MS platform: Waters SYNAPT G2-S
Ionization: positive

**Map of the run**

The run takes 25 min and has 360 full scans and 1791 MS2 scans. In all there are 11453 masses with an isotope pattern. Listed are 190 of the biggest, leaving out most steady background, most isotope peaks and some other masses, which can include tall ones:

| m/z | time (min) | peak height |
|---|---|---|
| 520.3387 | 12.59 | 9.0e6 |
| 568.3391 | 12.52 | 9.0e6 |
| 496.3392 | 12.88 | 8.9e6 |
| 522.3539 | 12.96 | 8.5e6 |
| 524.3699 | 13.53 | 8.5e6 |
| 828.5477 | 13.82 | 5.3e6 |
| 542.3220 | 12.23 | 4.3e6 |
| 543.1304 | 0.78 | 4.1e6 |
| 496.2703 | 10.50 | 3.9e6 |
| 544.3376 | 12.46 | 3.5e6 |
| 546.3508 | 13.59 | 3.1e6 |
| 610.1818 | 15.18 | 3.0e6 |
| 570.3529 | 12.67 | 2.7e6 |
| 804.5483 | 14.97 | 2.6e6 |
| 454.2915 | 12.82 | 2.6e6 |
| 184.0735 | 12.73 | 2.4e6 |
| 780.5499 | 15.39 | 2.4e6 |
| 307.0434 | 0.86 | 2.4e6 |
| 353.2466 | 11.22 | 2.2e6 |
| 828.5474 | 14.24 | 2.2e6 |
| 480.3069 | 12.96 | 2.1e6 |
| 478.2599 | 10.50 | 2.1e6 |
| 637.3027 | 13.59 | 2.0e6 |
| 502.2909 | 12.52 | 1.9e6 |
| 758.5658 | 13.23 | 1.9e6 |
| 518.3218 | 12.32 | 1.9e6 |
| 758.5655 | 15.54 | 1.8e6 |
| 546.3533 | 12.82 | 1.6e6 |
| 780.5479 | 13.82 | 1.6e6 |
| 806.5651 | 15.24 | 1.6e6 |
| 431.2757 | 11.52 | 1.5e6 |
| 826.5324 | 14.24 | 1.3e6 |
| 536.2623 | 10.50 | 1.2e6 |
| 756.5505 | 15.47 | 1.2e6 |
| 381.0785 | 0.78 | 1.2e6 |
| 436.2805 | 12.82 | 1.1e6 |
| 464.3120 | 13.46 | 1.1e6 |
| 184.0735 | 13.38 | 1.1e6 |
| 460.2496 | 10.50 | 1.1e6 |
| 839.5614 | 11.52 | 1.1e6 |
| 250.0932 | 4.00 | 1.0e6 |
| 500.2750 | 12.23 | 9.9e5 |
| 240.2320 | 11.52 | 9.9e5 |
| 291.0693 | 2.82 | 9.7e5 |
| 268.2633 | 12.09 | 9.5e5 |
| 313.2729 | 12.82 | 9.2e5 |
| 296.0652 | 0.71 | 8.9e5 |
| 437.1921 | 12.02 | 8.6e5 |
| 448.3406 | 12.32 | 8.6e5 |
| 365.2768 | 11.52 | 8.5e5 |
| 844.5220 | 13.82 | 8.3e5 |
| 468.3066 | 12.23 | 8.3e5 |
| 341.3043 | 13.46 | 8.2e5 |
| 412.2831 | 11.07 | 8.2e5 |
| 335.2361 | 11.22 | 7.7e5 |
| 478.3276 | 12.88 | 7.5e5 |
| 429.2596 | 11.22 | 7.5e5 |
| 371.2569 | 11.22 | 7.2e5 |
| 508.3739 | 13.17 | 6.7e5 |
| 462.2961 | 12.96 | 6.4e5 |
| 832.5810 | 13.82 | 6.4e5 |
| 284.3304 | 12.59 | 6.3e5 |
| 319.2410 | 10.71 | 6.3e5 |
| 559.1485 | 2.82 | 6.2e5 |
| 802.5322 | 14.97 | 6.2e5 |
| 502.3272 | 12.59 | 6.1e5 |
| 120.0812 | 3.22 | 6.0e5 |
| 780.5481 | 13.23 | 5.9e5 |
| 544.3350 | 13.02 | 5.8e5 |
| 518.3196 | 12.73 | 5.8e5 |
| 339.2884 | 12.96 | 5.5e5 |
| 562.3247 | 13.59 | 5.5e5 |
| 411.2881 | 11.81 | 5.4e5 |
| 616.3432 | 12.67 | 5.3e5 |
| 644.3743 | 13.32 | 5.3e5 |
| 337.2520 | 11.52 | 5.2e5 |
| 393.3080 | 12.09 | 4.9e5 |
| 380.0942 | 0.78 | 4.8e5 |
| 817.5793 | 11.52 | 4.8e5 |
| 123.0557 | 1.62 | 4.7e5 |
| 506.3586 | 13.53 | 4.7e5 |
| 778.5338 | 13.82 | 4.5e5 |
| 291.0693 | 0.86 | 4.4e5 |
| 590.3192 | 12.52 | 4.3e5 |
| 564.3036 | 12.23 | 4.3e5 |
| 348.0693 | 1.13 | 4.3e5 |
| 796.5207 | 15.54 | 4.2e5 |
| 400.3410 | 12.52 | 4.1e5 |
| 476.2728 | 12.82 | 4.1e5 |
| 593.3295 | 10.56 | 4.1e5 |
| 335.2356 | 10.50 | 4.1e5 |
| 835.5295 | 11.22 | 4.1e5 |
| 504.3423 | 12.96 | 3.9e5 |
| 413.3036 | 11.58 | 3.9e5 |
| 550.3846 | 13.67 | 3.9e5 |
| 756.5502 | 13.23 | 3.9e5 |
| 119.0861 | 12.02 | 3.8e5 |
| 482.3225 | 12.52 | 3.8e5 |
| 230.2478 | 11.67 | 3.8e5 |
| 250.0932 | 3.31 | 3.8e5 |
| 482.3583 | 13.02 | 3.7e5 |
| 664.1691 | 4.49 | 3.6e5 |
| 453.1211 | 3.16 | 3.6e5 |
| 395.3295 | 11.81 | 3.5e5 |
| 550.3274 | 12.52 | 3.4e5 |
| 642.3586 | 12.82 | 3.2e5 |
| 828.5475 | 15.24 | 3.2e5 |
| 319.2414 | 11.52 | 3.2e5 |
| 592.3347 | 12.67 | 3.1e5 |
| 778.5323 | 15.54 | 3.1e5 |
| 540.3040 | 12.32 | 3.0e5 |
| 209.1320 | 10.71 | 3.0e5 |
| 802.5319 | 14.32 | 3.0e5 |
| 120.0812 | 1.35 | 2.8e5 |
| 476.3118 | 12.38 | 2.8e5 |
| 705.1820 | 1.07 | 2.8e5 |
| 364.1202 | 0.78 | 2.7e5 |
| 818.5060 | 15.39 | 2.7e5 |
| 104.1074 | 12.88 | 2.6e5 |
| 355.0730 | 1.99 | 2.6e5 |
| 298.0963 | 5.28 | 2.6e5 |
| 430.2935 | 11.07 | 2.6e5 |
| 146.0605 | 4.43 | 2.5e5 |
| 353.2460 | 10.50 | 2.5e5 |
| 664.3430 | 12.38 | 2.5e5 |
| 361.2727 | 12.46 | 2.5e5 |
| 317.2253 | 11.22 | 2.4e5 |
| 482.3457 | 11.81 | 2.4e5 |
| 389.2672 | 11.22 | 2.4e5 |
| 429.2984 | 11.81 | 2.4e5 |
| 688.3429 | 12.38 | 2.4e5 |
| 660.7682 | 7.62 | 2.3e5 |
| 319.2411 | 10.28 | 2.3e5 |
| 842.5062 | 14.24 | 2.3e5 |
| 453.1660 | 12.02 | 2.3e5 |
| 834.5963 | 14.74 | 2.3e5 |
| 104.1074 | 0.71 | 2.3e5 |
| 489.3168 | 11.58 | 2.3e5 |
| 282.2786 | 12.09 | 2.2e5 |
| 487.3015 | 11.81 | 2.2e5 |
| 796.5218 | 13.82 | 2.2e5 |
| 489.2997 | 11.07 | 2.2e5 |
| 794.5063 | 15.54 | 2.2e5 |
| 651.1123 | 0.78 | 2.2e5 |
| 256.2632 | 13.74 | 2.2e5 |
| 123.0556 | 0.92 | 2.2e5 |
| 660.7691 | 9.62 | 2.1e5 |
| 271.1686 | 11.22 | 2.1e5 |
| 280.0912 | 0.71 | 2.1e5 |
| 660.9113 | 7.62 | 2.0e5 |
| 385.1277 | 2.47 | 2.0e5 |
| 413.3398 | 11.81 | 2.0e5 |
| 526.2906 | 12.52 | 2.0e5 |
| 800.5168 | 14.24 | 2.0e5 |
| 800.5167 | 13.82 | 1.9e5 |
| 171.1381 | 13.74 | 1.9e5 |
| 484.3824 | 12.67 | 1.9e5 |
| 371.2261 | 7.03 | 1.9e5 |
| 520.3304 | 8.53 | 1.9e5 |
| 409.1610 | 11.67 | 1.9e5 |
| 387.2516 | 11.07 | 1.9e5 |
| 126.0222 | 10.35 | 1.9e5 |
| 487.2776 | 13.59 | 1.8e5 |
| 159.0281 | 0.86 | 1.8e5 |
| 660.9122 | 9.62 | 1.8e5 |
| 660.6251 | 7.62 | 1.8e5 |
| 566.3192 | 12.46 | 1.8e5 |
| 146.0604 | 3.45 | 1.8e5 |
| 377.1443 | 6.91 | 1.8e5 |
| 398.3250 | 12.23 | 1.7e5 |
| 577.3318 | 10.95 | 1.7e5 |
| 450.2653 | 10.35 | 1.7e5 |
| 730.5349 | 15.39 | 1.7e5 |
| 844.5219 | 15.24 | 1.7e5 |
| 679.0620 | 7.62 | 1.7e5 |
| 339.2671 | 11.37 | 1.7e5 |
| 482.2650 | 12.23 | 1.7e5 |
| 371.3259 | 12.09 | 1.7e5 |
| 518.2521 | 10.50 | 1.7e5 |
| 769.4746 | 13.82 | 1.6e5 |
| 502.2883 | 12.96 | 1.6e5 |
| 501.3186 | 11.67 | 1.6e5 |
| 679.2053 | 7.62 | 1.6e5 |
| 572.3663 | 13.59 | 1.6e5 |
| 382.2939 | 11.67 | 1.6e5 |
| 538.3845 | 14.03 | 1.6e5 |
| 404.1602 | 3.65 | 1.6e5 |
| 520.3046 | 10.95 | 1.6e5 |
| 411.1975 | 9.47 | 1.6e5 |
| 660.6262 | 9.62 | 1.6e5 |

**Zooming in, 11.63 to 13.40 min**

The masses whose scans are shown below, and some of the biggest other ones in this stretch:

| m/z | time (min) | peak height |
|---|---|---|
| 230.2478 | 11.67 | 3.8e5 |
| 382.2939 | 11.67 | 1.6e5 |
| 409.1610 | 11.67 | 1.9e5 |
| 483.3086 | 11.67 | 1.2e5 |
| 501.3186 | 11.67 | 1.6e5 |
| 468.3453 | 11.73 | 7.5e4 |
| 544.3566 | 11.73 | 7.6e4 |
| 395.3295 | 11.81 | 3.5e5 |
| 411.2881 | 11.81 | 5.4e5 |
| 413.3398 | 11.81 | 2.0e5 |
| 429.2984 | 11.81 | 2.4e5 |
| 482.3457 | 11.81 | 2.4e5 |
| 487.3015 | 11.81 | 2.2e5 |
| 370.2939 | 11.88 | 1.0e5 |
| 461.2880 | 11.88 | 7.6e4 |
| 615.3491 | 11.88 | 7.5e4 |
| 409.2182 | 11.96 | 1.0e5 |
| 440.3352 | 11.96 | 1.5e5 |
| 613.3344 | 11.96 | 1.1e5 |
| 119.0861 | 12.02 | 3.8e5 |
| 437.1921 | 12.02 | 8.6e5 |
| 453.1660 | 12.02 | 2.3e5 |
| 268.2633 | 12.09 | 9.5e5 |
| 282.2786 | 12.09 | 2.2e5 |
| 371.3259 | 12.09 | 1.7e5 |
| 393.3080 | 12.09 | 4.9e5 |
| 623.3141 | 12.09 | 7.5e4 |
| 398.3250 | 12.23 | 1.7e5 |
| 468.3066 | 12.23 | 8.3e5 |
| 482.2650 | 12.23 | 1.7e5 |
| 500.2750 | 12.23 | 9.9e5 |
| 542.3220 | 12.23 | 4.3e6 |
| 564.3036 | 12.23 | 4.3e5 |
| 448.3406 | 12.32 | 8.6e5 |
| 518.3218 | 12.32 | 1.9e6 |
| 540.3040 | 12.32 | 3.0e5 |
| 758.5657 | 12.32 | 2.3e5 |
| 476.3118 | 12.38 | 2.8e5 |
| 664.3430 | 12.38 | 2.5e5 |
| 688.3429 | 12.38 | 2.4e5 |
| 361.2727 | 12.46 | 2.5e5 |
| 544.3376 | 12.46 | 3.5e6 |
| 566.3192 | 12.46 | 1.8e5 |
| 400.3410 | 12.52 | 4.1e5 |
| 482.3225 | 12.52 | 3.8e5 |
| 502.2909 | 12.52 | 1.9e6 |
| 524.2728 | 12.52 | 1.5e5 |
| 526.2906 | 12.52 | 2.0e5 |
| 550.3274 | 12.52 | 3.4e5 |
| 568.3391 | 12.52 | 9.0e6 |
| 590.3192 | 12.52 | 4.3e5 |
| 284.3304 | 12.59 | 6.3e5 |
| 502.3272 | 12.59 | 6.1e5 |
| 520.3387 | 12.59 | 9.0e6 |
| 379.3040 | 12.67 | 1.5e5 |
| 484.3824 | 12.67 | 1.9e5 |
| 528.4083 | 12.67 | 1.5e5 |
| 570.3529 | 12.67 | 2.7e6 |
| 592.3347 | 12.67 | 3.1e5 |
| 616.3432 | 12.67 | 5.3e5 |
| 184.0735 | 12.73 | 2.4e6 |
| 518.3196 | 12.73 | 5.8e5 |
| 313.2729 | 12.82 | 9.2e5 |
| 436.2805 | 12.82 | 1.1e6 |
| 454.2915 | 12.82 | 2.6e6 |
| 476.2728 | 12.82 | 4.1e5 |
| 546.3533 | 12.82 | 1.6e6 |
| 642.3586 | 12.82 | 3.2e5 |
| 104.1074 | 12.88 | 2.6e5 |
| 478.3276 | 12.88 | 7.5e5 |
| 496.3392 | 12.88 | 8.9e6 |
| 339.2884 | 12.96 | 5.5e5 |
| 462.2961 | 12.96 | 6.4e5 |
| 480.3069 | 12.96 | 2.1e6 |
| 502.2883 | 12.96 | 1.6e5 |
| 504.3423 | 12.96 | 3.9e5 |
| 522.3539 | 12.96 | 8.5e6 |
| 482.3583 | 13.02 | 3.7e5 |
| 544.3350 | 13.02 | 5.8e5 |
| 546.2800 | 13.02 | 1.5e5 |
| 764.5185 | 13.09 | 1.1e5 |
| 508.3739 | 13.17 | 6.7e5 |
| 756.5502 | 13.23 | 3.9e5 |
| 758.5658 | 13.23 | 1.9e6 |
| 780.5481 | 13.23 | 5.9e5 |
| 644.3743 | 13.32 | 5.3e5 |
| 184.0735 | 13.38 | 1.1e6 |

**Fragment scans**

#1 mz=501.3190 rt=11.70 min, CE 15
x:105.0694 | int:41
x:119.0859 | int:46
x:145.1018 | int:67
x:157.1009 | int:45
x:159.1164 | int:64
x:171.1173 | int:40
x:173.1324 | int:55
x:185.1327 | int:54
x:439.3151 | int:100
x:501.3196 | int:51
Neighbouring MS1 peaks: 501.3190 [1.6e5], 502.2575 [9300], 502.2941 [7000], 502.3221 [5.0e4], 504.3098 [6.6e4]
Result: Tentative composition C30H45O6+. Estimated probability 0.79.
Peaks: 105.0694 = C8H9+; 119.0859 = C9H11+; 145.1018 = C11H13+; 157.1009 = C12H13+; 159.1164 = C12H15+; 171.1173 = C13H15+; 173.1324 = C13H17+; 185.1327 = C14H17+; 501.3196 = precursor

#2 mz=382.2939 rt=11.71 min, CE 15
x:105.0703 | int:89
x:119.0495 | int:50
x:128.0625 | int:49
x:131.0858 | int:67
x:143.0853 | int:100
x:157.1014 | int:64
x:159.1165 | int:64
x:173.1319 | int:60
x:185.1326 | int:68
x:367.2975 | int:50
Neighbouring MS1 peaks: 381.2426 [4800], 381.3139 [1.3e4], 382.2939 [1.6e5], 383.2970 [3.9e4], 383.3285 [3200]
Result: Tentative composition C22H40NO4+. Estimated probability 0.80.
Peaks: 105.0703 = C8H9+; 119.0495 = C8H7O+; 128.0625 = C10H8+•; 131.0858 = C10H11+; 143.0853 = C11H11+; 157.1014 = C12H13+; 159.1165 = C12H15+; 173.1319 = C13H17+; 185.1326 = C14H17+

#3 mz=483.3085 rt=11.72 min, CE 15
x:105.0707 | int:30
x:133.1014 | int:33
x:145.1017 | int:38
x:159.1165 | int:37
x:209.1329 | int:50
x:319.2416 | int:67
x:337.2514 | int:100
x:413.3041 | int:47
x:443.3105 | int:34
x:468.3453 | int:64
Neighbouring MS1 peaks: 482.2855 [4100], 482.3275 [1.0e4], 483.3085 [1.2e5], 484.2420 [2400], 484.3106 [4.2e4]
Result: Tentative composition C30H43O5+. This ion alone may not settle the call. Estimated probability 0.77.
Peaks: 105.0707 = C8H9+; 133.1014 = C10H13+; 145.1017 = C11H13+; 159.1165 = C12H15+; 209.1329 = C16H17+; 319.2416 = C24H31+; 413.3041 = C27H41O3+ (C3H2O2 lost)

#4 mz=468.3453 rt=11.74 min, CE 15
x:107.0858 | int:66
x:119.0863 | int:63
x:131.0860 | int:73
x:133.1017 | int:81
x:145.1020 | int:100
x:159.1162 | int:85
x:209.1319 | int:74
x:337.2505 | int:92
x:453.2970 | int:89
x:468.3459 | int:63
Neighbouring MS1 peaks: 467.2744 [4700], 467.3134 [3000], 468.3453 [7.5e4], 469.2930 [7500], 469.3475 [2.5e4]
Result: The ion is C30H46NO3+. Estimated probability 0.99.
Peaks: 107.0858 = C8H11+; 119.0863 = C9H11+; 131.0860 = C10H11+; 133.1017 = C10H13+; 145.1020 = C11H13+; 209.1319 = C16H17+; 468.3459 = precursor

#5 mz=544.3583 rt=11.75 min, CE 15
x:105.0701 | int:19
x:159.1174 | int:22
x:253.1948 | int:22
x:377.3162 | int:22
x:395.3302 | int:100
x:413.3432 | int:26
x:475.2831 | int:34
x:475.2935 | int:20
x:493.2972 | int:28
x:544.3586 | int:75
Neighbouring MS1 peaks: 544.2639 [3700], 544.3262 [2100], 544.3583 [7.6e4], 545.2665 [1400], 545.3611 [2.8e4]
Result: Small ions: 159.1174 C12H15+, 105.0701 C8H9+.

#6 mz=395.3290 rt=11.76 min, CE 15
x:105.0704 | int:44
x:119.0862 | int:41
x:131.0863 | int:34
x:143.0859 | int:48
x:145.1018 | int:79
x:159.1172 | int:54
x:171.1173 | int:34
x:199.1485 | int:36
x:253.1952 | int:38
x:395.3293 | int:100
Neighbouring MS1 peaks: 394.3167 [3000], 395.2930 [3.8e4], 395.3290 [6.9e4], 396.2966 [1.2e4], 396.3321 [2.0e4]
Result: The ion is C28H43O+. Estimated probability 1.00.
Peaks: 105.0704 = C8H9+; 119.0862 = C9H11+; 131.0863 = C10H11+; 143.0859 = C11H11+; 145.1018 = C11H13+; 159.1172 = C12H15+; 171.1173 = C13H15+; 199.1485 = C15H19+; 253.1952 = C19H25+; 395.3293 = precursor

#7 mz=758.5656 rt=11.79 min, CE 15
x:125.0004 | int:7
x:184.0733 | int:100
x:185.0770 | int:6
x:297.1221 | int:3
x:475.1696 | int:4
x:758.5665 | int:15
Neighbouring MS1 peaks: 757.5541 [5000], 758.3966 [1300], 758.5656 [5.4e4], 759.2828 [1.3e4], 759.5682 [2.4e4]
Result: Level 3: PC 34:2 | C42H80NO8P | [M+H]+. Only the total of carbons and double bonds is known.
Peaks: 125.0004 = C2H6O4P+; 184.0733 = C5H15NO4P+; 758.5665 = precursor

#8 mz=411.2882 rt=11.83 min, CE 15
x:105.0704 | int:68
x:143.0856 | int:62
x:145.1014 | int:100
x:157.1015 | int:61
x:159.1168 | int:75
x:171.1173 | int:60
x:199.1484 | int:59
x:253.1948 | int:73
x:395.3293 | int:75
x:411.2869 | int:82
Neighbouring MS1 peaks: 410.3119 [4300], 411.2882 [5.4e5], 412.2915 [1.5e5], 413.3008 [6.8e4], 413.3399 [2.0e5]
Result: Small ions: 171.1173 C13H15+, 159.1168 C12H15+, 157.1015 C12H13+, 145.1014 C11H13+, 143.0856 C11H11+, 105.0704 C8H9+.

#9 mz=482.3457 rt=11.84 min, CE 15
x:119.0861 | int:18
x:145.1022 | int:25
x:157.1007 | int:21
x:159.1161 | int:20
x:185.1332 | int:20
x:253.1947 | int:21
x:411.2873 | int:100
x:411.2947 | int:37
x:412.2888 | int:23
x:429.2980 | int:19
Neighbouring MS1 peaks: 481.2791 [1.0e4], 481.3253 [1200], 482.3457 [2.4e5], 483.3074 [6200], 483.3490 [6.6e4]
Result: Likely formula C27H44O6 ([M+NH4]+, ion C27H48NO6+). Estimated probability 0.86. Likely class: Steroids and steroid derivatives.
Chance of each structure for C27H44O6 [M+NH4]+: CC(CC=CC(CO)C(=O)O)C1CCC2C3C(O)CC4CC(O)CCC4(C)C3CC(O)C12C 15%; none of these 85%
Peaks: 119.0861 = C9H11+; 145.1022 = C11H13+; 157.1007 = C12H13+; 185.1332 = C14H17+; 253.1947 = C19H25+

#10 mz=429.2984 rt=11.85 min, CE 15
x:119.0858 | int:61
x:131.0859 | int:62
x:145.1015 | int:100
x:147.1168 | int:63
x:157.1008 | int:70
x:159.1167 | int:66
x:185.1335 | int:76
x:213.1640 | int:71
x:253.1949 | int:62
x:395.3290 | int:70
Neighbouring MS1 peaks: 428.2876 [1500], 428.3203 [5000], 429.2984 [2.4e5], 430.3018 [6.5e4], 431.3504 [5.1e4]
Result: Comes out with scan 9, and the two masses fit one molecule, C27H44O6, as [M+NH4]+ there and [M+H-2H2O]+ here. The ion is then C27H41O4+.
Peaks: 119.0858 = C9H11+; 131.0859 = C10H11+; 145.1015 = C11H13+; 147.1168 = C11H15+; 157.1008 = C12H13+; 159.1167 = C12H15+; 185.1335 = C14H17+; 213.1640 = C16H21+; 253.1949 = C19H25+

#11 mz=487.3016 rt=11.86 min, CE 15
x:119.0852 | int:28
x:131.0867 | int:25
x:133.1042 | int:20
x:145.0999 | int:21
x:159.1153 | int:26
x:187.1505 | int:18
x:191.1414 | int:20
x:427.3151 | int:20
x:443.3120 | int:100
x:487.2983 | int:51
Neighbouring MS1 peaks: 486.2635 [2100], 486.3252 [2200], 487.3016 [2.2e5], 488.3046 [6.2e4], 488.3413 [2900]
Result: Elutes with scan 9, and the two masses fit one molecule, C27H44O6, as [M+NH4]+ there and [M+Na]+ here. From this scan alone: Small ions: 119.0852 C9H11+.

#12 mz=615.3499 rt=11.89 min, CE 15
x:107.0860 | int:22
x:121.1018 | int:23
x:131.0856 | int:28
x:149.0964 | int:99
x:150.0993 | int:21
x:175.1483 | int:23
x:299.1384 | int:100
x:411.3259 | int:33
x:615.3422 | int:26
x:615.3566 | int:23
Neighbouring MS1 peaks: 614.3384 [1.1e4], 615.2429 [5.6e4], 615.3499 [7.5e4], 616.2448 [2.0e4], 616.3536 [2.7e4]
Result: Small ions: 149.0964 C10H13O+, 131.0856 C10H11+, 121.1018 C9H13+, 107.0860 C8H11+.

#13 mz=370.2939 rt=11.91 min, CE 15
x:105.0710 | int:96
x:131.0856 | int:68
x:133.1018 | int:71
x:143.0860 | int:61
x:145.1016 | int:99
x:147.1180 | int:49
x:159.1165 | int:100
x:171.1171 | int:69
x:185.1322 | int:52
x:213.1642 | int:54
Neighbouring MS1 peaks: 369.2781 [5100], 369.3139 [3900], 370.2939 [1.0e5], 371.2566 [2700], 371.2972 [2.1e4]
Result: Tentative composition C21H40NO4+. This spectrum alone may not be enough to confirm it. Estimated probability 0.81.
Peaks: 105.0710 = C8H9+; 131.0856 = C10H11+; 133.1018 = C10H13+; 143.0860 = C11H11+; 145.1016 = C11H13+; 147.1180 = C11H15+; 159.1165 = C12H15+; 171.1171 = C13H15+; 185.1322 = C14H17+

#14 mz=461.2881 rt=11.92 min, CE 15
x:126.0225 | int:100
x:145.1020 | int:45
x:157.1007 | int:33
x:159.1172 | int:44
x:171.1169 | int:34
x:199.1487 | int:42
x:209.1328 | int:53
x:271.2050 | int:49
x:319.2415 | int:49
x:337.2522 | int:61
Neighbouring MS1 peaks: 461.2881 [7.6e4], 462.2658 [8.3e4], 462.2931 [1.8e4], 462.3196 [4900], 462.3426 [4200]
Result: Tentative composition C27H41O6+. This spectrum alone may not be enough to confirm it. Estimated probability 0.78.
Peaks: 145.1020 = C11H13+; 157.1007 = C12H13+; 159.1172 = C12H15+; 171.1169 = C13H15+; 199.1487 = C15H19+; 209.1328 = C16H17+; 271.2050 = C19H27O+; 319.2415 = C24H31+; 337.2522 = C24H33O+

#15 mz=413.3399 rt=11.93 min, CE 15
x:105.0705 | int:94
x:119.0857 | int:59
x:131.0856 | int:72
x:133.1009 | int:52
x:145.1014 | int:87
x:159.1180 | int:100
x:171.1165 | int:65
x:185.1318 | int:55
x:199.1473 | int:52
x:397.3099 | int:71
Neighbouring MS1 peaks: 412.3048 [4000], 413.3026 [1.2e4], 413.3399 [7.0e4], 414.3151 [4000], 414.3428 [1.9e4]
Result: The ion is C28H45O2+. Estimated probability 1.00.
Peaks: 105.0705 = C8H9+; 119.0857 = C9H11+; 131.0856 = C10H11+; 133.1009 = C10H13+; 145.1014 = C11H13+; 159.1180 = C12H15+; 171.1165 = C13H15+; 397.3099 = C27H41O2+ (CH4 lost)

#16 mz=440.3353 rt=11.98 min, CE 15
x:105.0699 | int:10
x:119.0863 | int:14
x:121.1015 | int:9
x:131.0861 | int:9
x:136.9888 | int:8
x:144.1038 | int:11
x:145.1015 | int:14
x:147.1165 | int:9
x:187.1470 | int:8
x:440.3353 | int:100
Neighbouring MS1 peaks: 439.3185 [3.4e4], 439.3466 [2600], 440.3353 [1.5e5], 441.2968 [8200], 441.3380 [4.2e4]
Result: Tentative composition C25H46NO5+.

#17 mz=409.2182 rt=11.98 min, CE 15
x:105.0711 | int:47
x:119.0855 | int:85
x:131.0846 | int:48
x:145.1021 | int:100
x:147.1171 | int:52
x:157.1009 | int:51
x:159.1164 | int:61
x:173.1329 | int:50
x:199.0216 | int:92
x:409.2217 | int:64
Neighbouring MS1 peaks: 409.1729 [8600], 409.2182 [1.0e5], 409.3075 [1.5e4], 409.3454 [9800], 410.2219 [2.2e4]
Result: Tentative composition C20H34NaO7+. Estimated probability 0.72.
Peaks: 105.0711 = C8H9+; 119.0855 = C9H11+; 145.1021 = C11H13+; 147.1171 = C11H15+; 157.1009 = C12H13+; 159.1164 = C12H15+; 173.1329 = C13H17+; 199.0216 = C6H8NaO6+; 409.2217 = precursor

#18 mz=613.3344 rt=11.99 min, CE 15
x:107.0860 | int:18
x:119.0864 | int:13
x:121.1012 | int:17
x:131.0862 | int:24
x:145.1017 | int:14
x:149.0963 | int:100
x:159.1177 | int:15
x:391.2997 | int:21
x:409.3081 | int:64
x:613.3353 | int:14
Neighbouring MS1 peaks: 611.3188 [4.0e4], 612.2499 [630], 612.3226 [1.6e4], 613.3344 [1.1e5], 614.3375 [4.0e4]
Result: Small ions: 159.1177 C12H15+, 145.1017 C11H13+, 131.0862 C10H11+, 121.1012 C9H13+, 119.0864 C9H11+, 107.0860 C8H11+.

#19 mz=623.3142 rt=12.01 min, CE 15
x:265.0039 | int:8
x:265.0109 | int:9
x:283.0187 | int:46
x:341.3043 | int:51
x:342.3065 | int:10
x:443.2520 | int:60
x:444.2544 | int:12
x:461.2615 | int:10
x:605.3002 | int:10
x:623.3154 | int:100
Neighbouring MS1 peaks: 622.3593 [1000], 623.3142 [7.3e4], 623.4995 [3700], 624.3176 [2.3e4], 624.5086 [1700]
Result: The ion is C27H53NaO12P+. Estimated probability 0.99.
Peaks: 283.0187 = C6H13NaO9P+; 341.3043 = C21H41O3+; 623.3154 = precursor

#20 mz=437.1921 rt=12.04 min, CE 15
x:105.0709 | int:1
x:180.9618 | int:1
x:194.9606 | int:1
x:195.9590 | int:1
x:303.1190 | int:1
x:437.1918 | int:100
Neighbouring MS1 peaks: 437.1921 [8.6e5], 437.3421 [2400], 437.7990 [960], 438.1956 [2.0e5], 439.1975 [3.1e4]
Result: Tentative composition C24H30NaO6+. This scan alone may not settle the call.

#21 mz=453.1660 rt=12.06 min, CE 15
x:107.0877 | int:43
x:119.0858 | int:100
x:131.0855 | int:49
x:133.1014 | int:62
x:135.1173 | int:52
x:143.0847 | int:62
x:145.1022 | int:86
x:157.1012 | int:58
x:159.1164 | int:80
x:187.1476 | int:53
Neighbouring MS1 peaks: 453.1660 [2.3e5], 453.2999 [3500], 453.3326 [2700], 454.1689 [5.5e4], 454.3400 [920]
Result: Tentative composition C24H30KO6+. This ion alone may not settle the call. Estimated probability 0.80.
Peaks: 119.0858 = C9H11+; 131.0855 = C10H11+; 133.1014 = C10H13+; 135.1173 = C10H15+; 145.1022 = C11H13+; 157.1012 = C12H13+; 159.1164 = C12H15+; 187.1476 = C14H19+

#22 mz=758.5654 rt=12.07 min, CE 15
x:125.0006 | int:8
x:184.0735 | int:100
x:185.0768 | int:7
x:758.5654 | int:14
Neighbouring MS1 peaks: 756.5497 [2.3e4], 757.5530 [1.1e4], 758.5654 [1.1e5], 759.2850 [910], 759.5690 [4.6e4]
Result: [M+H]+ of PC 34:2, C42H80NO8P. Estimated probability 0.97.
Peaks: 125.0006 = C2H6O4P+; 184.0735 = C5H15NO4P+; 758.5654 = precursor

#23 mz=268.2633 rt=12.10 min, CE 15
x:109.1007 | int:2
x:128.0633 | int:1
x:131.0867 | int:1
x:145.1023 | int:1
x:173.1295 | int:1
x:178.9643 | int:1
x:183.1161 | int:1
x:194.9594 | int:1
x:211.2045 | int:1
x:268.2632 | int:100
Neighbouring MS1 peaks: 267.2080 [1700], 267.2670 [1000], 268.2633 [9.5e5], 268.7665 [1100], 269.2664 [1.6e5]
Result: The ion is C17H34NO+. This scan alone may not settle the call.

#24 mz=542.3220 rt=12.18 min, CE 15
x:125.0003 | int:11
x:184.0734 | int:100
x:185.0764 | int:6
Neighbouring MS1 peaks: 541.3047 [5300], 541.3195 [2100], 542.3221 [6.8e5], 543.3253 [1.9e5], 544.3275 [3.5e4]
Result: Probably LPC 20:5, C28H48NO7P, as [M+H]+. Estimated probability 0.84.
Peaks: 125.0003 = C2H6O4P+; 184.0734 = C5H15NO4P+

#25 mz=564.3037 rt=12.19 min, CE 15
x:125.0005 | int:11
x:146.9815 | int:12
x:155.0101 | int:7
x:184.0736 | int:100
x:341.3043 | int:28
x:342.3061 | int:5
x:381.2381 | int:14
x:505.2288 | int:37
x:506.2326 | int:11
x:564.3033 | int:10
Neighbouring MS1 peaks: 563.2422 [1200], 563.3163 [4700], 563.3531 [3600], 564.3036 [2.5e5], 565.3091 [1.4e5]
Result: Elutes with scan 24, and the two masses fit one molecule, C28H48NO7P, as [M+H]+ there and [M+Na]+ here. The ion is then C28H48NNaO7P+.
Peaks: 146.9815 = C2H5NaO4P+; 341.3043 = C21H41O3+; 564.3033 = precursor

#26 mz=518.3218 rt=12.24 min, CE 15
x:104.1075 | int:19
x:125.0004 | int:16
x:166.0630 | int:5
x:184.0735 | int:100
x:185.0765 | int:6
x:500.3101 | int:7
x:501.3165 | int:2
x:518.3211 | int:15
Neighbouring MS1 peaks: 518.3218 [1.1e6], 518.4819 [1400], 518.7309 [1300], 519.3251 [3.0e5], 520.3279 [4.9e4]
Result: Lipid: LPC 18:3 (C26H48NO7P, [M+H]+).
Peaks: 104.1075 = C5H14NO+; 125.0004 = C2H6O4P+; 166.0630 = C5H13NO3P+; 184.0735 = C5H15NO4P+; 518.3211 = precursor

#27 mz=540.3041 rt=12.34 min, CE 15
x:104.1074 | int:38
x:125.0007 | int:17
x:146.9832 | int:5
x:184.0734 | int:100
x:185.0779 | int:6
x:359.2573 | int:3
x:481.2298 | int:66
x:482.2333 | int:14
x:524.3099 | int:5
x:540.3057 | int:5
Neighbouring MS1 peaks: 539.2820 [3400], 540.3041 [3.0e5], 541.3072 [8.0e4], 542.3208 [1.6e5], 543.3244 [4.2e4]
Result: Appears at about the same time as scan 26, and the two masses fit one molecule, C26H48NO7P, as [M+H]+ there and [M+Na]+ here. So this ion is probably C26H48NNaO7P+.
Peaks: 104.1074 = C5H14NO+; 540.3057 = precursor

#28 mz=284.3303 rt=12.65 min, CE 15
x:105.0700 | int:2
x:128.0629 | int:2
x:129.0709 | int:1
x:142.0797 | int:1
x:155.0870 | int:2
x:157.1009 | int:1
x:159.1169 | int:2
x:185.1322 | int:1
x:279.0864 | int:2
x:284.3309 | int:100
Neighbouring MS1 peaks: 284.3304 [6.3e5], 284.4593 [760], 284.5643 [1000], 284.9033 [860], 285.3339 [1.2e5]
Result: Tentative composition C19H42N+.

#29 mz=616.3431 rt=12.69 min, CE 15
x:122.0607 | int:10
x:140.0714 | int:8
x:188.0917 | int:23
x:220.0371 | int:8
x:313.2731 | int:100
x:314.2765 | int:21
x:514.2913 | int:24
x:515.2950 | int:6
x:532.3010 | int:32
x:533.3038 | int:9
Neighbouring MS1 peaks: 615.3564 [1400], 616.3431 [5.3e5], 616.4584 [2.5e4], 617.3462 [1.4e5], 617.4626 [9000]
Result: Likely formula C27H54NO12P ([M+H]+, ion C27H55NO12P+). Estimated probability 0.91.
Chance of each structure for C27H54NO12P [M+H]+: CCCCCCCCCCCCCCCC(=O)OCC(O)COP(=O)(O)OCCNCC1(O)OCC(O)C(O)C1O 41%; CCCCCCCCCCCCCCCC(=O)OC(CO)COP(=O)(O)OCCNCC1(O)OCC(O)C(O)C1O 13%; none of these 46%
Peaks: 122.0607 = C7H8NO+; 140.0714 = C7H10NO2+; 188.0917 = C8H14NO4+; 220.0371 = C7H11NO5P+; 313.2731 = C19H37O3+

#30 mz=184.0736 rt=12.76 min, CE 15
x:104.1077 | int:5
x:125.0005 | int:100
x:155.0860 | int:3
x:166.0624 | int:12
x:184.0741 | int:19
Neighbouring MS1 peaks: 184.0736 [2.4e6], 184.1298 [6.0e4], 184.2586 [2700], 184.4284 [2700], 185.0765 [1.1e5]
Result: Tentative composition C5H15NO4P+. This scan alone may not settle the call. Estimated probability 0.84.
Chance of each structure for C5H14NO4P [M+H]+: Phosphocholine, C[N+](C)(C)CCOP(=O)([O-])O 15%; none of these 85%
Peaks: 104.1077 = C5H14NO+ (HPO3 lost); 125.0005 = C2H6O4P+ (C3H9N lost); 166.0624 = C5H13NO3P+ (H2O lost); 184.0741 = precursor

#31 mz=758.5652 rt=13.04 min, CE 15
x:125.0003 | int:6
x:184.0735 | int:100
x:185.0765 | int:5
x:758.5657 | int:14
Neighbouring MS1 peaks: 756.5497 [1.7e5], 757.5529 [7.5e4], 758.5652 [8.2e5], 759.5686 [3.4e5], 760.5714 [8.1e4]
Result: [M+H]+ of PC 34:2, C42H80NO8P. Estimated probability 0.97.
Peaks: 125.0003 = C2H6O4P+; 184.0735 = C5H15NO4P+; 758.5657 = precursor

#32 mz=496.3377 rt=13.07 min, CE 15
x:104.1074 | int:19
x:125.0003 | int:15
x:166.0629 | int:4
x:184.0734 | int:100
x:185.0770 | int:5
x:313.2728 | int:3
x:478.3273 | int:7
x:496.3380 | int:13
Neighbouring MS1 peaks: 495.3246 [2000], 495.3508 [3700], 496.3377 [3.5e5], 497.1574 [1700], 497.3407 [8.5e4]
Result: Fragments are those of a lysophosphatidylcholine. Mass fits LPC 16:0, C24H50NO7P, as [M+H]+.
Peaks: 104.1074 = C5H14NO+; 125.0003 = C2H6O4P+; 184.0734 = C5H15NO4P+; 496.3380 = precursor

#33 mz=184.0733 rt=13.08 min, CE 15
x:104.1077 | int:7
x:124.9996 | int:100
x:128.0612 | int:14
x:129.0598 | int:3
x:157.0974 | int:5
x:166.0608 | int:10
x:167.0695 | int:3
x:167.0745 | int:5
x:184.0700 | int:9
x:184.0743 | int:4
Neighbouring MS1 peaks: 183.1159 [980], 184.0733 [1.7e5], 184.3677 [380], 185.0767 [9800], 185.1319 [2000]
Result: Tentative composition C5H15NO4P+. This scan alone may not settle the call. Estimated probability 0.83.
Peaks: 104.1077 = C5H14NO+ (HPO3 lost); 124.9996 = C2H6O4P+ (C3H9N lost); 184.0743 = precursor

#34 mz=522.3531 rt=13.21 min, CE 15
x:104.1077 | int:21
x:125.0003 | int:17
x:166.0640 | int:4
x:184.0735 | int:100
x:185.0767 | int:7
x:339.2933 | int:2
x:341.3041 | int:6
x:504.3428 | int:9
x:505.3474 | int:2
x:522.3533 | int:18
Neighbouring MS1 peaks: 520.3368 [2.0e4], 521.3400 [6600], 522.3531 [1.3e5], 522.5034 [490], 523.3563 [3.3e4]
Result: LPC 18:1, C26H52NO7P, [M+H]+; lysophosphatidylcholine by its class-specific fragments. The chain is known only by its carbons and double bonds.
Peaks: 104.1077 = C5H14NO+; 125.0003 = C2H6O4P+; 184.0735 = C5H15NO4P+; 341.3041 = C21H41O3+; 522.3533 = precursor

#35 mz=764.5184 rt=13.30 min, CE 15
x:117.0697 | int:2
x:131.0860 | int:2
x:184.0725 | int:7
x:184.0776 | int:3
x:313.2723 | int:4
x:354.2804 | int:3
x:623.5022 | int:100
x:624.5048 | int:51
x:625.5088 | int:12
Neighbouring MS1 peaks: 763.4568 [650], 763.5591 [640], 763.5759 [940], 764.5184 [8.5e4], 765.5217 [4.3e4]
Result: The ion is C43H75NO8P+.

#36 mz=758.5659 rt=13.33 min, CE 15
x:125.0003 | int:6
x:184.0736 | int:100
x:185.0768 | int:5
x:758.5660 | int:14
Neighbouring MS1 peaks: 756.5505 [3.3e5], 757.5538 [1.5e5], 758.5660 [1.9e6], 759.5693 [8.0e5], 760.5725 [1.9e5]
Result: [M+H]+ of PC 34:2, C42H80NO8P. Estimated probability 0.97.
Peaks: 125.0003 = C2H6O4P+; 184.0736 = C5H15NO4P+; 758.5660 = precursor

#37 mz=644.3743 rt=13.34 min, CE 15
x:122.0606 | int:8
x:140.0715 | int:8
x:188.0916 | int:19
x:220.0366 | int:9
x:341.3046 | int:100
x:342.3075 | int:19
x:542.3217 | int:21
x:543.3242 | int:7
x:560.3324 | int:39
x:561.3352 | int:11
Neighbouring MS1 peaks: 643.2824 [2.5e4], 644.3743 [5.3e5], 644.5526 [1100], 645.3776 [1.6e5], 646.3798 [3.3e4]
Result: Likely formula C29H58NO12P ([M+H]+, ion C29H59NO12P+). Estimated probability 0.95.
Chance of each structure for C29H58NO12P [M+H]+: CCCCCCCCCCCCCCCCCC(=O)OCC(O)COP(=O)(O)OCCNCC1(O)OCC(O)C(O)C1O 32%; CCCCCCCCCCCCCCCCCC(=O)OC(CO)COP(=O)(O)OCCNCC1(O)OCC(O)C(O)C1O 17%; none of these 51%
Peaks: 122.0606 = C7H8NO+; 140.0715 = C7H10NO2+; 188.0916 = C8H14NO4+; 220.0366 = C7H11NO5P+; 341.3046 = C21H41O3+

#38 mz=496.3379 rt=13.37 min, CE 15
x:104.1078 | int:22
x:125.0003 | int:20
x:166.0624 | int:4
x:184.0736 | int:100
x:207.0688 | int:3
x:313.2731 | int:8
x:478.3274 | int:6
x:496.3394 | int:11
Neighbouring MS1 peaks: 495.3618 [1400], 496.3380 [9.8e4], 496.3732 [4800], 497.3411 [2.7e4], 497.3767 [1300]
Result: Fragments are those of a lysophosphatidylcholine. Mass fits LPC 16:0, C24H50NO7P, as [M+H]+.
Peaks: 104.1078 = C5H14NO+; 125.0003 = C2H6O4P+; 184.0736 = C5H15NO4P+; 313.2731 = C19H37O3+; 496.3394 = precursor

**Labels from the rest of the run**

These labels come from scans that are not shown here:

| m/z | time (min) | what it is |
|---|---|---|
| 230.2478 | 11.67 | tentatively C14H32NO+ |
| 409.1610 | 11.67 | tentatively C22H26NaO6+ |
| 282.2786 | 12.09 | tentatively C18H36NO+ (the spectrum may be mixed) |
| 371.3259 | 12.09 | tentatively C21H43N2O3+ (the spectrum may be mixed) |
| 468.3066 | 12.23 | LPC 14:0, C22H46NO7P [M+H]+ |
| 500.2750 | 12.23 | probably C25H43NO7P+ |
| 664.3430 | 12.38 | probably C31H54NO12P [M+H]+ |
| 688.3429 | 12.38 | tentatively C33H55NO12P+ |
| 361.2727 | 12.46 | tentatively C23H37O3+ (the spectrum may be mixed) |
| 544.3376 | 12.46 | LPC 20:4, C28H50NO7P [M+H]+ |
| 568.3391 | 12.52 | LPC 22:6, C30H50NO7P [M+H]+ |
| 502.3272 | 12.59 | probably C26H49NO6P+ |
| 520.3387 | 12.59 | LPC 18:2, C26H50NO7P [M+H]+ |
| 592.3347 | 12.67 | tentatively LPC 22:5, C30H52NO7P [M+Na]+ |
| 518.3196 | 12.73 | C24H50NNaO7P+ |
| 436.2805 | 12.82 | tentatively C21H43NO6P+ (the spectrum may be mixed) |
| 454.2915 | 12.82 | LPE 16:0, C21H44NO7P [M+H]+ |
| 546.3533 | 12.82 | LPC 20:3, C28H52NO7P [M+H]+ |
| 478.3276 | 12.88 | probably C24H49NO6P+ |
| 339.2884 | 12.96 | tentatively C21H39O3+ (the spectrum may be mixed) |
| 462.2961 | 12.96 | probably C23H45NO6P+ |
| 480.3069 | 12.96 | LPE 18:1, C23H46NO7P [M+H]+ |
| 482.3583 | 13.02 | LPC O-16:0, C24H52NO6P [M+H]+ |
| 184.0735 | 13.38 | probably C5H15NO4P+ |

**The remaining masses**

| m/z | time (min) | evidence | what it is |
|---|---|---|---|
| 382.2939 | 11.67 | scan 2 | tentatively C22H40NO4+ |
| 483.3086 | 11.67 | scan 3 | tentatively C30H43O5+ |
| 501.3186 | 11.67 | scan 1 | tentatively C30H45O6+ |
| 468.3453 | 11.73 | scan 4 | C30H46NO3+ |
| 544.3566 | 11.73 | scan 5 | unknown |
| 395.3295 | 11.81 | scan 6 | C28H43O+ |
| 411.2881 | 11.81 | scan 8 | unknown |
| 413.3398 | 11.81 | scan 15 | C28H45O2+ |
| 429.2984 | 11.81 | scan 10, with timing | probably [M+H-2H2O]+ of the molecule that gives 482.3457 (C27H44O6) |
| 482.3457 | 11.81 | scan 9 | probably C27H44O6 [M+NH4]+ |
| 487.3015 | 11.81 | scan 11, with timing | probably [M+Na]+ of the molecule that gives 482.3457 (C27H44O6) |
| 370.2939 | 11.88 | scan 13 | tentatively C21H40NO4+ |
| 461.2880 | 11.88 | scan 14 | tentatively C27H41O6+ |
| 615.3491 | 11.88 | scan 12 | unknown |
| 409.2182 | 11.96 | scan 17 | tentatively C20H34NaO7+ |
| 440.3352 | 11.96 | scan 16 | tentatively C25H46NO5+ |
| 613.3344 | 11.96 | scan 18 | unknown |
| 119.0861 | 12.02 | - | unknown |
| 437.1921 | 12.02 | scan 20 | tentatively C24H30NaO6+ |
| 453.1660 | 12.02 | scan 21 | tentatively C24H30KO6+ |
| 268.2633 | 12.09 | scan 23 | probably C17H34NO+ |
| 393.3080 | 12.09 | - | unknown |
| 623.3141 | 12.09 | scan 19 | C27H53NaO12P+ |
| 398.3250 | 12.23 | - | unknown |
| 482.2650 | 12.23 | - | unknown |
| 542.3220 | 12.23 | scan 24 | likely LPC 20:5, C28H48NO7P [M+H]+ |
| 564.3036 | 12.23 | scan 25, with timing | probably [M+Na]+ of the molecule that gives 542.3220 (likely LPC 20:5) |
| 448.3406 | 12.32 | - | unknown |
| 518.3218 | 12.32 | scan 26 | LPC 18:3, C26H48NO7P [M+H]+ |
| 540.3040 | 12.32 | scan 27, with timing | probably [M+Na]+ of the molecule that gives 518.3218 (LPC 18:3) |
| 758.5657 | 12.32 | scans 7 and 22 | PC 34:2, C42H80NO8P [M+H]+ |
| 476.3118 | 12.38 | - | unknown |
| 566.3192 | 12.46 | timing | probably [M+Na]+ of the molecule that gives 544.3376 (LPC 20:4) |
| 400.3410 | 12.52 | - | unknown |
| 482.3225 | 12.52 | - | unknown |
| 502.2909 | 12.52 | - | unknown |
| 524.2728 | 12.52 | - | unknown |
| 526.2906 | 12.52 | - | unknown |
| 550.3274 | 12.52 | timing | probably [M+H-H2O]+ of the molecule that gives 568.3391 (LPC 22:6) |
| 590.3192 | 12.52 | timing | probably [M+Na]+ of the molecule that gives 568.3391 (LPC 22:6) |
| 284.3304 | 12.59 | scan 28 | tentatively C19H42N+ |
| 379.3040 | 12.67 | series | likely a PEG-type polymer or detergent, in a series 44.026 Da apart in neutral mass |
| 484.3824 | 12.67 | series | likely a PEG-type polymer or detergent, in a series 44.026 Da apart in neutral mass |
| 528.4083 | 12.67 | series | likely a PEG-type polymer or detergent, in a series 44.026 Da apart in neutral mass |
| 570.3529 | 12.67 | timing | probably [M+H]+ of the molecule that gives 592.3347 (tentatively LPC 22:5) |
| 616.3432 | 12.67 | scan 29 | probably C27H54NO12P [M+H]+ |
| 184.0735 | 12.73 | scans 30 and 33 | tentatively C5H15NO4P+ |
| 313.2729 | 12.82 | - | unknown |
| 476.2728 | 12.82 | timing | probably [M+Na]+ of the molecule that gives 454.2915 (LPE 16:0) |
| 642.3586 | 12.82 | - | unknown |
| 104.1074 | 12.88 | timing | probably an in-source fragment of the molecule that gives 496.3392 (LPC 16:0) |
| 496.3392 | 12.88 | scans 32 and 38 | LPC 16:0, C24H50NO7P [M+H]+ |
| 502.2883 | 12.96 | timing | probably [M+Na]+ of the molecule that gives 480.3069 (LPE 18:1) |
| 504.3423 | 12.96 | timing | probably [M+H-H2O]+ of the molecule that gives 522.3539 (LPC 18:1) |
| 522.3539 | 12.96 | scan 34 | LPC 18:1, C26H52NO7P [M+H]+ |
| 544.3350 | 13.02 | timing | probably [M+Na]+ of the molecule that gives 522.3539 (LPC 18:1) |
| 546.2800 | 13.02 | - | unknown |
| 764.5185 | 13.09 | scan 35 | probably C43H75NO8P+ |
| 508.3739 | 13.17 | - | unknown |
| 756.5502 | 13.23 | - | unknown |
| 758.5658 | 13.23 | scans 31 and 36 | PC 34:2, C42H80NO8P [M+H]+ |
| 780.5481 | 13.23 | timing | probably [M+Na]+ of the molecule that gives 758.5658 (PC 34:2) |
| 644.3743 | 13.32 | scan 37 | probably C29H58NO12P [M+H]+ |

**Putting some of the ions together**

- At 11.81 min, 3 masses probably come from one molecule, C27H44O6: 482.3457 [M+NH4]+, 487.3015 [M+Na]+ and 429.2984 [M+H-2H2O]+.
- At 12.23 min, 2 masses probably come from one molecule, likely LPC 20:5 (C28H48NO7P): 542.3220 [M+H]+ and 564.3036 [M+Na]+.
- At 12.32 min, 2 masses probably come from one molecule, LPC 18:3 (C26H48NO7P): 518.3218 [M+H]+ and 540.3040 [M+Na]+.
- At 12.46 min, 2 masses probably come from one molecule, LPC 20:4 (C28H50NO7P): 544.3376 [M+H]+ and 566.3192 [M+Na]+.
- At 12.52 min, 3 masses probably come from one molecule, LPC 22:6 (C30H50NO7P): 568.3391 [M+H]+, 590.3192 [M+Na]+ and 550.3274 [M+H-H2O]+.
- At 12.67 min, 2 masses probably come from one molecule, tentatively LPC 22:5 (C30H52NO7P): 592.3347 [M+Na]+ and 570.3529 [M+H]+.
- At 12.82 min, 2 masses probably come from one molecule, LPE 16:0 (C21H44NO7P): 454.2915 [M+H]+ and 476.2728 [M+Na]+.
- At 12.88 min, 2 masses probably come from one molecule, LPC 16:0 (C24H50NO7P): 496.3392 [M+H]+ and 104.1074 fragment.
- At 12.96 min, 3 masses probably come from one molecule, LPC 18:1 (C26H52NO7P): 522.3539 [M+H]+, 544.3350 [M+Na]+ and 504.3423 [M+H-H2O]+.
- At 12.96 min, 2 masses probably come from one molecule, LPE 18:1 (C23H46NO7P): 480.3069 [M+H]+ and 502.2883 [M+Na]+.
- At 13.23 min, 2 masses probably come from one molecule, PC 34:2 (C42H80NO8P): 758.5658 [M+H]+ and 780.5481 [M+Na]+.